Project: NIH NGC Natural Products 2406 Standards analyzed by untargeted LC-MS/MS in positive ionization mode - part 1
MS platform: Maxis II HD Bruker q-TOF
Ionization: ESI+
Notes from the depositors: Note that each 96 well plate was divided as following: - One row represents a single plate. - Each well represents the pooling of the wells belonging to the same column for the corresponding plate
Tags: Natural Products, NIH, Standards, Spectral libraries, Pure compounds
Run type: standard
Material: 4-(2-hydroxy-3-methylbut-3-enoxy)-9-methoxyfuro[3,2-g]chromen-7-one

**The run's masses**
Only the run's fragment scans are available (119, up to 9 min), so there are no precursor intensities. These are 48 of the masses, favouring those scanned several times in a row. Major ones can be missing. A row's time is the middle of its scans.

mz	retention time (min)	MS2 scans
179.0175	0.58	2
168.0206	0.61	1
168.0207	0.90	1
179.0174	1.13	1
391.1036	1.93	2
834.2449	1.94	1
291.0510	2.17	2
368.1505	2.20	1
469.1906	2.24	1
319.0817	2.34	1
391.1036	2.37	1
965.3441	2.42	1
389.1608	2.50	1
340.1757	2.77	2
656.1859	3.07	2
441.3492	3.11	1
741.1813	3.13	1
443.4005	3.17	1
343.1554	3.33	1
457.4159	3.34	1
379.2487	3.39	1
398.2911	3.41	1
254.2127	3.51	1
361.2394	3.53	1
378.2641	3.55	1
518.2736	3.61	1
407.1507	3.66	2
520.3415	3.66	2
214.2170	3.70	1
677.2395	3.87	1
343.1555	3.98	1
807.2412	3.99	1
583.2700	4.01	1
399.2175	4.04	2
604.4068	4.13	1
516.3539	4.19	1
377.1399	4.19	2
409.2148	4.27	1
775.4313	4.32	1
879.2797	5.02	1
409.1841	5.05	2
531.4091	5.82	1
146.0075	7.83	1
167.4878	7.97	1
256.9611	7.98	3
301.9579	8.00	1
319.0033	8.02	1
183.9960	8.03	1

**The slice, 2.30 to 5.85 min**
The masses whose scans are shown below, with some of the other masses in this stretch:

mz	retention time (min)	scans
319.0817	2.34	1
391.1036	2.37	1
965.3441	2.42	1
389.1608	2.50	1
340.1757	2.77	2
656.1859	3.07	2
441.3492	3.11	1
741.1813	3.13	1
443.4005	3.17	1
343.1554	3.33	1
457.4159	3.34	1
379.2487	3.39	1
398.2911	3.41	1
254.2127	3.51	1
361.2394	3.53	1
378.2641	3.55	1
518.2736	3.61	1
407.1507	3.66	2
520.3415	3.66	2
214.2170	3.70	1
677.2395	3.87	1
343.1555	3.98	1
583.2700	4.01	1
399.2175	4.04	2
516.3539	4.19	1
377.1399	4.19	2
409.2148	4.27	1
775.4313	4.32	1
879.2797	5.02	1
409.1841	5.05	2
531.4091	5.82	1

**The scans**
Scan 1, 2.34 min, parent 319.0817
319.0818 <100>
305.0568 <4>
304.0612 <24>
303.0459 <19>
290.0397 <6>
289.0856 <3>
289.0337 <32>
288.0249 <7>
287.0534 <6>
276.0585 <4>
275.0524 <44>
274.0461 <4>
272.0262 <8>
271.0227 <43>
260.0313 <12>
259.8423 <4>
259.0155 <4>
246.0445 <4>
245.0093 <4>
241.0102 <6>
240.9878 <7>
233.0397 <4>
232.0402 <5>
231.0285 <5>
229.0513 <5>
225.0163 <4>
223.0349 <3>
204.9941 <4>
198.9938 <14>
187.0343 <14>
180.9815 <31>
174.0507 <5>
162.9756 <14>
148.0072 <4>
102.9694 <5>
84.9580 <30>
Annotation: Tentative composition C16H15O7+. Confidence 0.55.
Possible structures for C16H14O7 [M+H]+ (probability):
1,6-dihydroxy-3,4,8-trimethoxyxanthen-9-one, COc1cc(O)c2c(=O)c3c(OC)cc(O)cc3oc2c1OC 21%
Angustin A, COc1cc2oc3c(OC)ccc(O)c3c(=O)c2c(O)c1OC 7%
1,8-Dihydroxy-3,4,7-trimethoxyxanthone, COc1cc(O)c2c(=O)c3c(O)c(OC)ccc3oc2c1OC 4%
not listed 68%
Peak formulas, by exact mass:
229.0513 C13H9O4+ (C3H6O3 lost)
231.0285 C12H7O5+ (C4H8O2 lost)
275.0524 C14H11O6+ (C2H4O lost)
287.0534 C15H11O6+ (CH4O lost)
289.0337 C14H9O7+ (C2H6 lost)
319.0818 C16H15O7+ (precursor)

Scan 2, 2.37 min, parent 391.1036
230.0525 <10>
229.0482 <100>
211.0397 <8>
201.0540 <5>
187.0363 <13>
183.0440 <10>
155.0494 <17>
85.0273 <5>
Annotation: Likely formula C19H18O9 ([M+H]+, ion C19H19O9+). Confidence 0.80.
Peak formulas, by exact mass:
85.0273 C4H5O2+
155.0494 C11H7O+
183.0440 C12H7O2+
201.0540 C12H9O3+ (C7H10O6 lost)
211.0397 C13H7O3+ (C6H12O6 lost)
229.0482 C13H9O4+ (C6H10O5 lost)

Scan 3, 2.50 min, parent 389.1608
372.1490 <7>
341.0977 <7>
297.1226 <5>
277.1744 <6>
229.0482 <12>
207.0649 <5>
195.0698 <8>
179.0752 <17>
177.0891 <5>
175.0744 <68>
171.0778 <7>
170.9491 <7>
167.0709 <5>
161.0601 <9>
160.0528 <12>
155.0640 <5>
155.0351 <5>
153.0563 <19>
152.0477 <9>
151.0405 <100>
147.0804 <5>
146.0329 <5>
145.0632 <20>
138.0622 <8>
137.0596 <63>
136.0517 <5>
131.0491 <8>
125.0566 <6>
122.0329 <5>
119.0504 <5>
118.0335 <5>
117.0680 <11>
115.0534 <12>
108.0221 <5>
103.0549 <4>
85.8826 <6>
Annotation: Tentative composition C21H25O7+. Confidence 0.55.
Peak formulas, by exact mass:
103.0549 C8H7+
115.0534 C9H7+
117.0680 C9H9+
119.0504 C8H7O+
131.0491 C9H7O+
137.0596 C8H9O2+
145.0632 C10H9O+
147.0804 C10H11O+
151.0405 C8H7O3+
153.0563 C8H9O3+
155.0351 C7H7O4+
161.0601 C10H9O2+
167.0709 C9H11O3+
175.0744 C11H11O2+
177.0891 C11H13O2+
207.0649 C11H11O4+ (C10H14O3 lost)
229.0482 C13H9O4+ (C8H16O3 lost)

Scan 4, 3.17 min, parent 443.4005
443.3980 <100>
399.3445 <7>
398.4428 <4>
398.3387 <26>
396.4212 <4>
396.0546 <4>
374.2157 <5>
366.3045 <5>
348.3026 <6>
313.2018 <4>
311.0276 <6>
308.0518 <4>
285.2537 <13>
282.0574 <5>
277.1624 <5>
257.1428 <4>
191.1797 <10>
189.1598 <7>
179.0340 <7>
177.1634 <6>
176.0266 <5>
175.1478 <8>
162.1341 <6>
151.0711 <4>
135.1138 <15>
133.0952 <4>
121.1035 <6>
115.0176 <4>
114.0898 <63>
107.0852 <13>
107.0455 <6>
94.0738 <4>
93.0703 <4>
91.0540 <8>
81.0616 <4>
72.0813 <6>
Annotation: Tentative composition C29H51N2O+. Confidence 0.59.
Possible structures for C29H50N2O [M+H]+ (probability):
Pachysamine B, CC(C)=CC(=O)N(C)C1CCC2(C)C(CCC3C2CCC2(C)C3CCC2C(C)N(C)C)C1 39%
not listed 61%
Peak formulas, by exact mass:
72.0813 C4H10N+
91.0540 C7H7+
93.0703 C7H9+
107.0852 C8H11+
114.0898 C6H12NO+
175.1478 C13H19+
177.1634 C13H21+
191.1797 C14H23+
398.3387 C27H44NO+ (C2H7N lost)
443.3980 C29H51N2O+ (precursor)

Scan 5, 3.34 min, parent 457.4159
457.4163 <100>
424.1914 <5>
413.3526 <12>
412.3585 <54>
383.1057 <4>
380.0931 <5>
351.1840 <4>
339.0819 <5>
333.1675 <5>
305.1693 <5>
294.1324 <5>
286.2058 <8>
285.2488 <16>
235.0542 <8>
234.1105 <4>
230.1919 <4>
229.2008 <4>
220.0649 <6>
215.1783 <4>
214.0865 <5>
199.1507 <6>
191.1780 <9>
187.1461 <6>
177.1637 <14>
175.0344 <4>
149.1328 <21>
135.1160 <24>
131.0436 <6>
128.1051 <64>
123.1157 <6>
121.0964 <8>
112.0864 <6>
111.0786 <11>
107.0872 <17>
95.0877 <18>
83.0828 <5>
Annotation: Tentative composition C30H53N2O+. Confidence 0.55.
Possible structures for C30H52N2O [M+H]+ (probability):
CC(=CC(=O)NC1CCC2(C)C(CCC3C2CCC2(C)C3CCC2C(C)N(C)C)C1)C(C)C 19%
not listed 81%
Peak formulas, by exact mass:
107.0872 C8H11+
111.0786 C7H11O+
123.1157 C9H15+
128.1051 C7H14NO+
135.1160 C10H15+
149.1328 C11H17+
177.1637 C13H21+
187.1461 C14H19+
191.1780 C14H23+
215.1783 C16H23+
230.1919 C16H24N+
412.3585 C28H46NO+ (C2H7N lost)
413.3526 C27H45N2O+ (C3H8 lost)
457.4163 C30H53N2O+ (precursor)

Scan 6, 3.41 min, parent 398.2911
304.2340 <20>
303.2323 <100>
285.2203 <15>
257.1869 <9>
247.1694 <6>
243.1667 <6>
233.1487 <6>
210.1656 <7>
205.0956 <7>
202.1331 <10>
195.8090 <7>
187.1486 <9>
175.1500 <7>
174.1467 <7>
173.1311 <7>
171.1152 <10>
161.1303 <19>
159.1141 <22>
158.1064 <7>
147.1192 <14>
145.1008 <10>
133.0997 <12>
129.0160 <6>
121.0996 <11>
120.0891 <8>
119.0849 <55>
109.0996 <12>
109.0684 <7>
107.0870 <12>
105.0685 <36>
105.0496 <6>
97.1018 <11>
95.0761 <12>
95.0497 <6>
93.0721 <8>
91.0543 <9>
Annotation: Likely formula C22H36O5 ([M+NH4]+, ion C22H40NO5+). Confidence 0.75.
Peak formulas, by exact mass:
91.0543 C7H7+
95.0497 C6H7O+
97.1018 C7H13+
105.0685 C8H9+
107.0870 C8H11+
109.0996 C8H13+
119.0849 C9H11+
121.0996 C9H13+
133.0997 C10H13+
145.1008 C11H13+
171.1152 C13H15+
173.1311 C13H17+
175.1500 C13H19+
187.1486 C14H19+
285.2203 C20H29O+
303.2323 C20H31O2+

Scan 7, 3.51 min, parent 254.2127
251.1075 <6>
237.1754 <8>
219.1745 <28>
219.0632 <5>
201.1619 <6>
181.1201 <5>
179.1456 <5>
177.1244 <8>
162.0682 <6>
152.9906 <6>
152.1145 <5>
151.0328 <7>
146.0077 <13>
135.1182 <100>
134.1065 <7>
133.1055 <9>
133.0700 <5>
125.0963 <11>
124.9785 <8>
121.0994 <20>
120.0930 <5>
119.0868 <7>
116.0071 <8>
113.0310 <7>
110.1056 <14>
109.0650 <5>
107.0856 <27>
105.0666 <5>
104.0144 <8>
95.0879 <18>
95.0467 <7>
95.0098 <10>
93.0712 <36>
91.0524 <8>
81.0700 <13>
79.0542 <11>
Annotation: Tentative composition C15H28NO2+. Confidence 0.57.
Possible structures for C15H24O2 [M+NH4]+ (probability):
C=C(C)C1CCC(C)=C1CC(C)COC(C)=O 14%
C=C(C)C1CC=C(C)C(OC(=O)CC(C)C)C1 3%
not listed 83%
Peak formulas, by exact mass:
79.0542 C6H7+ (C9H21NO2 lost)
81.0700 C6H9+ (C9H19NO2 lost)
91.0524 C7H7+
93.0712 C7H9+ (C8H19NO2 lost)
107.0856 C8H11+ (C7H17NO2 lost)
109.0650 C7H9O+ (C8H19NO lost)
119.0868 C9H11+
121.0994 C9H13+ (C6H15NO2 lost)
125.0963 C8H13O+ (C7H15NO lost)
135.1182 C10H15+ (C5H13NO2 lost)
201.1619 C15H21+ (2 H2O + NH3 lost)
219.1745 C15H23O+ (H2O + NH3 lost)

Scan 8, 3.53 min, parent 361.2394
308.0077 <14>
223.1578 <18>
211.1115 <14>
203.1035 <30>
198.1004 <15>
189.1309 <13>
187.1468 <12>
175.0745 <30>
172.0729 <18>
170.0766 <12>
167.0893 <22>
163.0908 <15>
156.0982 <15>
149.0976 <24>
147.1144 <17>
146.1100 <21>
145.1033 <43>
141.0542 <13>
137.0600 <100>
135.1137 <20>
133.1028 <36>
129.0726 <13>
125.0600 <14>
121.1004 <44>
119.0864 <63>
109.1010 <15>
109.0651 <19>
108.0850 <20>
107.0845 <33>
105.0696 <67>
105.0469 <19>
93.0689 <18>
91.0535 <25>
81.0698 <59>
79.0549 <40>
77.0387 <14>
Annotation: Tentative composition C22H33O4+. Confidence 0.55.
Peak formulas, by exact mass:
77.0387 C6H5+
79.0549 C6H7+
81.0698 C6H9+
91.0535 C7H7+
93.0689 C7H9+
105.0696 C8H9+
107.0845 C8H11+
109.0651 C7H9O+
109.1010 C8H13+
119.0864 C9H11+
121.1004 C9H13+
125.0600 C7H9O2+
133.1028 C10H13+
137.0600 C8H9O2+
141.0542 C7H9O3+
149.0976 C10H13O+
175.0745 C11H11O2+ (C11H22O2 lost)
187.1468 C14H19+ (C8H14O4 lost)

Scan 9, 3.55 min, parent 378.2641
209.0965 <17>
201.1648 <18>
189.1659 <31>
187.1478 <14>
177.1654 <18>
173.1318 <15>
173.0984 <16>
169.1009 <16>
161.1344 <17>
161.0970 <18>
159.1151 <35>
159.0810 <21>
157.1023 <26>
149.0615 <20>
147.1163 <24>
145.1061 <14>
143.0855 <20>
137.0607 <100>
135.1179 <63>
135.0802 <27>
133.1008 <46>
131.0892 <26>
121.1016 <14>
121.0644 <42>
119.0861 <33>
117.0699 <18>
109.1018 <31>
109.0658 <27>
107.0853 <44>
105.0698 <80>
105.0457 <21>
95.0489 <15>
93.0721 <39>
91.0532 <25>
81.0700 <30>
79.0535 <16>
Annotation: Likely formula C22H32O4 ([M+NH4]+, ion C22H36NO4+). Confidence 0.94.
Peak formulas, by exact mass:
79.0535 C6H7+
81.0700 C6H9+
91.0532 C7H7+
95.0489 C6H7O+
105.0698 C8H9+
107.0853 C8H11+
109.0658 C7H9O+
109.1018 C8H13+
117.0699 C9H9+
119.0861 C9H11+
121.0644 C8H9O+
121.1016 C9H13+
133.1008 C10H13+
135.0802 C9H11O+
135.1179 C10H15+
137.0607 C8H9O2+
143.0855 C11H11+
147.1163 C11H15+
149.0615 C9H9O2+
157.1023 C12H13+
159.0810 C11H11O+
159.1151 C12H15+
161.0970 C11H13O+
161.1344 C12H17+
169.1009 C13H13+
173.1318 C13H17+
177.1654 C13H21+
187.1478 C14H19+ (C8H17NO4 lost)
189.1659 C14H21+ (C8H15NO4 lost)
201.1648 C15H21+ (C7H15NO4 lost)

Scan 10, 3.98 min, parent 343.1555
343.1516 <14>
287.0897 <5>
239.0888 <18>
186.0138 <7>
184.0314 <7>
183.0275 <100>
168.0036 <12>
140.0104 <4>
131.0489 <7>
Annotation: Tentative composition C20H23O5+. Confidence 0.73.
Peak formulas, by exact mass:
131.0489 C9H7O+
183.0275 C8H7O5+ (C12H16 lost)
239.0888 C12H15O5+ (C8H8 lost)
287.0897 C16H15O5+ (C4H8 lost)
343.1516 C20H23O5+ (precursor)

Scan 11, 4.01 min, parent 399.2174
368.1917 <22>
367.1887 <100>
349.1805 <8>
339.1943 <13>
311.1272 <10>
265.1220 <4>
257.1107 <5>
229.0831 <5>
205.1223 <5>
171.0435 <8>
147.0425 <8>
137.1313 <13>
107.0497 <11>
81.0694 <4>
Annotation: Tentative composition C24H31O5+. A better scan would help confirm this. Confidence 0.67.
Peak formulas, by exact mass:
81.0694 C6H9+
107.0497 C7H7O+
137.1313 C10H17+
147.0425 C9H7O2+
171.0435 C11H7O2+
205.1223 C13H17O2+ (C11H14O3 lost)
265.1220 C18H17O2+ (C6H14O3 lost)
311.1272 C19H19O4+ (C5H12O lost)
339.1943 C22H27O3+ (C2H4O2 lost)
349.1805 C23H25O3+
367.1887 C23H27O4+ (CH4O lost)

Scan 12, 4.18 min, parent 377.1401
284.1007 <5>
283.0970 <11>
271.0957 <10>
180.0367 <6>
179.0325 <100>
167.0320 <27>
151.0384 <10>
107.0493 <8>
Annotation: Likely formula C23H20O5 ([M+H]+, ion C23H21O5+). Confidence 0.97. Class: Diarylheptanoids.
Peak formulas, by exact mass:
107.0493 C7H7O+
151.0384 C8H7O3+
167.0320 C8H7O4+
179.0325 C9H7O4+ (C14H14O lost)
271.0957 C16H15O4+ (C7H6O lost)
283.0970 C17H15O4+ (C6H6O lost)

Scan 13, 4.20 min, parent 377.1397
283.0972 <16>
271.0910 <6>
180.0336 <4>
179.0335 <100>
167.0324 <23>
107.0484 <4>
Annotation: Likely formula C23H20O5 ([M+H]+, ion C23H21O5+). Confidence 0.98. Class: Diarylheptanoids.
Peak formulas, by exact mass:
107.0484 C7H7O+
167.0324 C8H7O4+
179.0335 C9H7O4+ (C14H14O lost)
283.0972 C17H15O4+ (C6H6O lost)

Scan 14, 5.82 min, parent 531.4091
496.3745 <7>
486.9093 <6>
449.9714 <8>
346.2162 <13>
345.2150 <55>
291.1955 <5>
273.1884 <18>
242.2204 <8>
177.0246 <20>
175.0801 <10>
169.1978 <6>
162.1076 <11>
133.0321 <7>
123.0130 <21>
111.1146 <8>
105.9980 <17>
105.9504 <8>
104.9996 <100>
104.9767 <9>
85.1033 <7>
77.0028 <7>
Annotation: Likely formula C30H58O5S ([M+H]+, ion C30H59O5S+). Confidence 0.94. Class: Carboxylic acids and derivatives.
Peak formulas, by exact mass:
104.9996 C3H5O2S+
133.0321 C5H9O2S+
175.0801 C8H15O2S+
273.1884 C15H29O2S+

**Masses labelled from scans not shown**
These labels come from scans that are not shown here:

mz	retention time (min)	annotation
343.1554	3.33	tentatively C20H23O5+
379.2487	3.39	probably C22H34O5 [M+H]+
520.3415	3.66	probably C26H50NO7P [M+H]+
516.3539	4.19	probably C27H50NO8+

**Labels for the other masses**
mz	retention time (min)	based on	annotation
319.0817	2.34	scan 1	tentatively C16H15O7+
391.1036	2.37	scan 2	probably C19H18O9 [M+H]+
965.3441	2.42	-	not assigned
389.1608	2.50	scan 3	tentatively C21H25O7+
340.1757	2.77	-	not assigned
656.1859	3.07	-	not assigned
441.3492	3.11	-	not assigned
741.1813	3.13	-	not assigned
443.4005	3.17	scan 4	tentatively C29H51N2O+
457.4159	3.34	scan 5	tentatively C30H53N2O+
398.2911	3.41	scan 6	probably C22H36O5 [M+NH4]+
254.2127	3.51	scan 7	tentatively C15H28NO2+
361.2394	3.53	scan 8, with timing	probably [M+H]+ of the molecule that gives 378.2641 (C22H32O4)
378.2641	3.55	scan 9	probably C22H32O4 [M+NH4]+
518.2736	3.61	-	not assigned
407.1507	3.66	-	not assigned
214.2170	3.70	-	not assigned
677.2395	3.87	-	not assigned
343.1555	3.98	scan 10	tentatively C20H23O5+
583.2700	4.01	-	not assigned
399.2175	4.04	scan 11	tentatively C24H31O5+
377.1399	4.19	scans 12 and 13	probably C23H20O5 [M+H]+
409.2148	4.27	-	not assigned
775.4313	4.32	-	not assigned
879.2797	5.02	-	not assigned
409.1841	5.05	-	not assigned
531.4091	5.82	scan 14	probably C30H58O5S [M+H]+

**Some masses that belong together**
- At 3.55 min, 2 masses probably come from one molecule, C22H32O4: 378.2641 [M+NH4]+ and 361.2394 [M+H]+.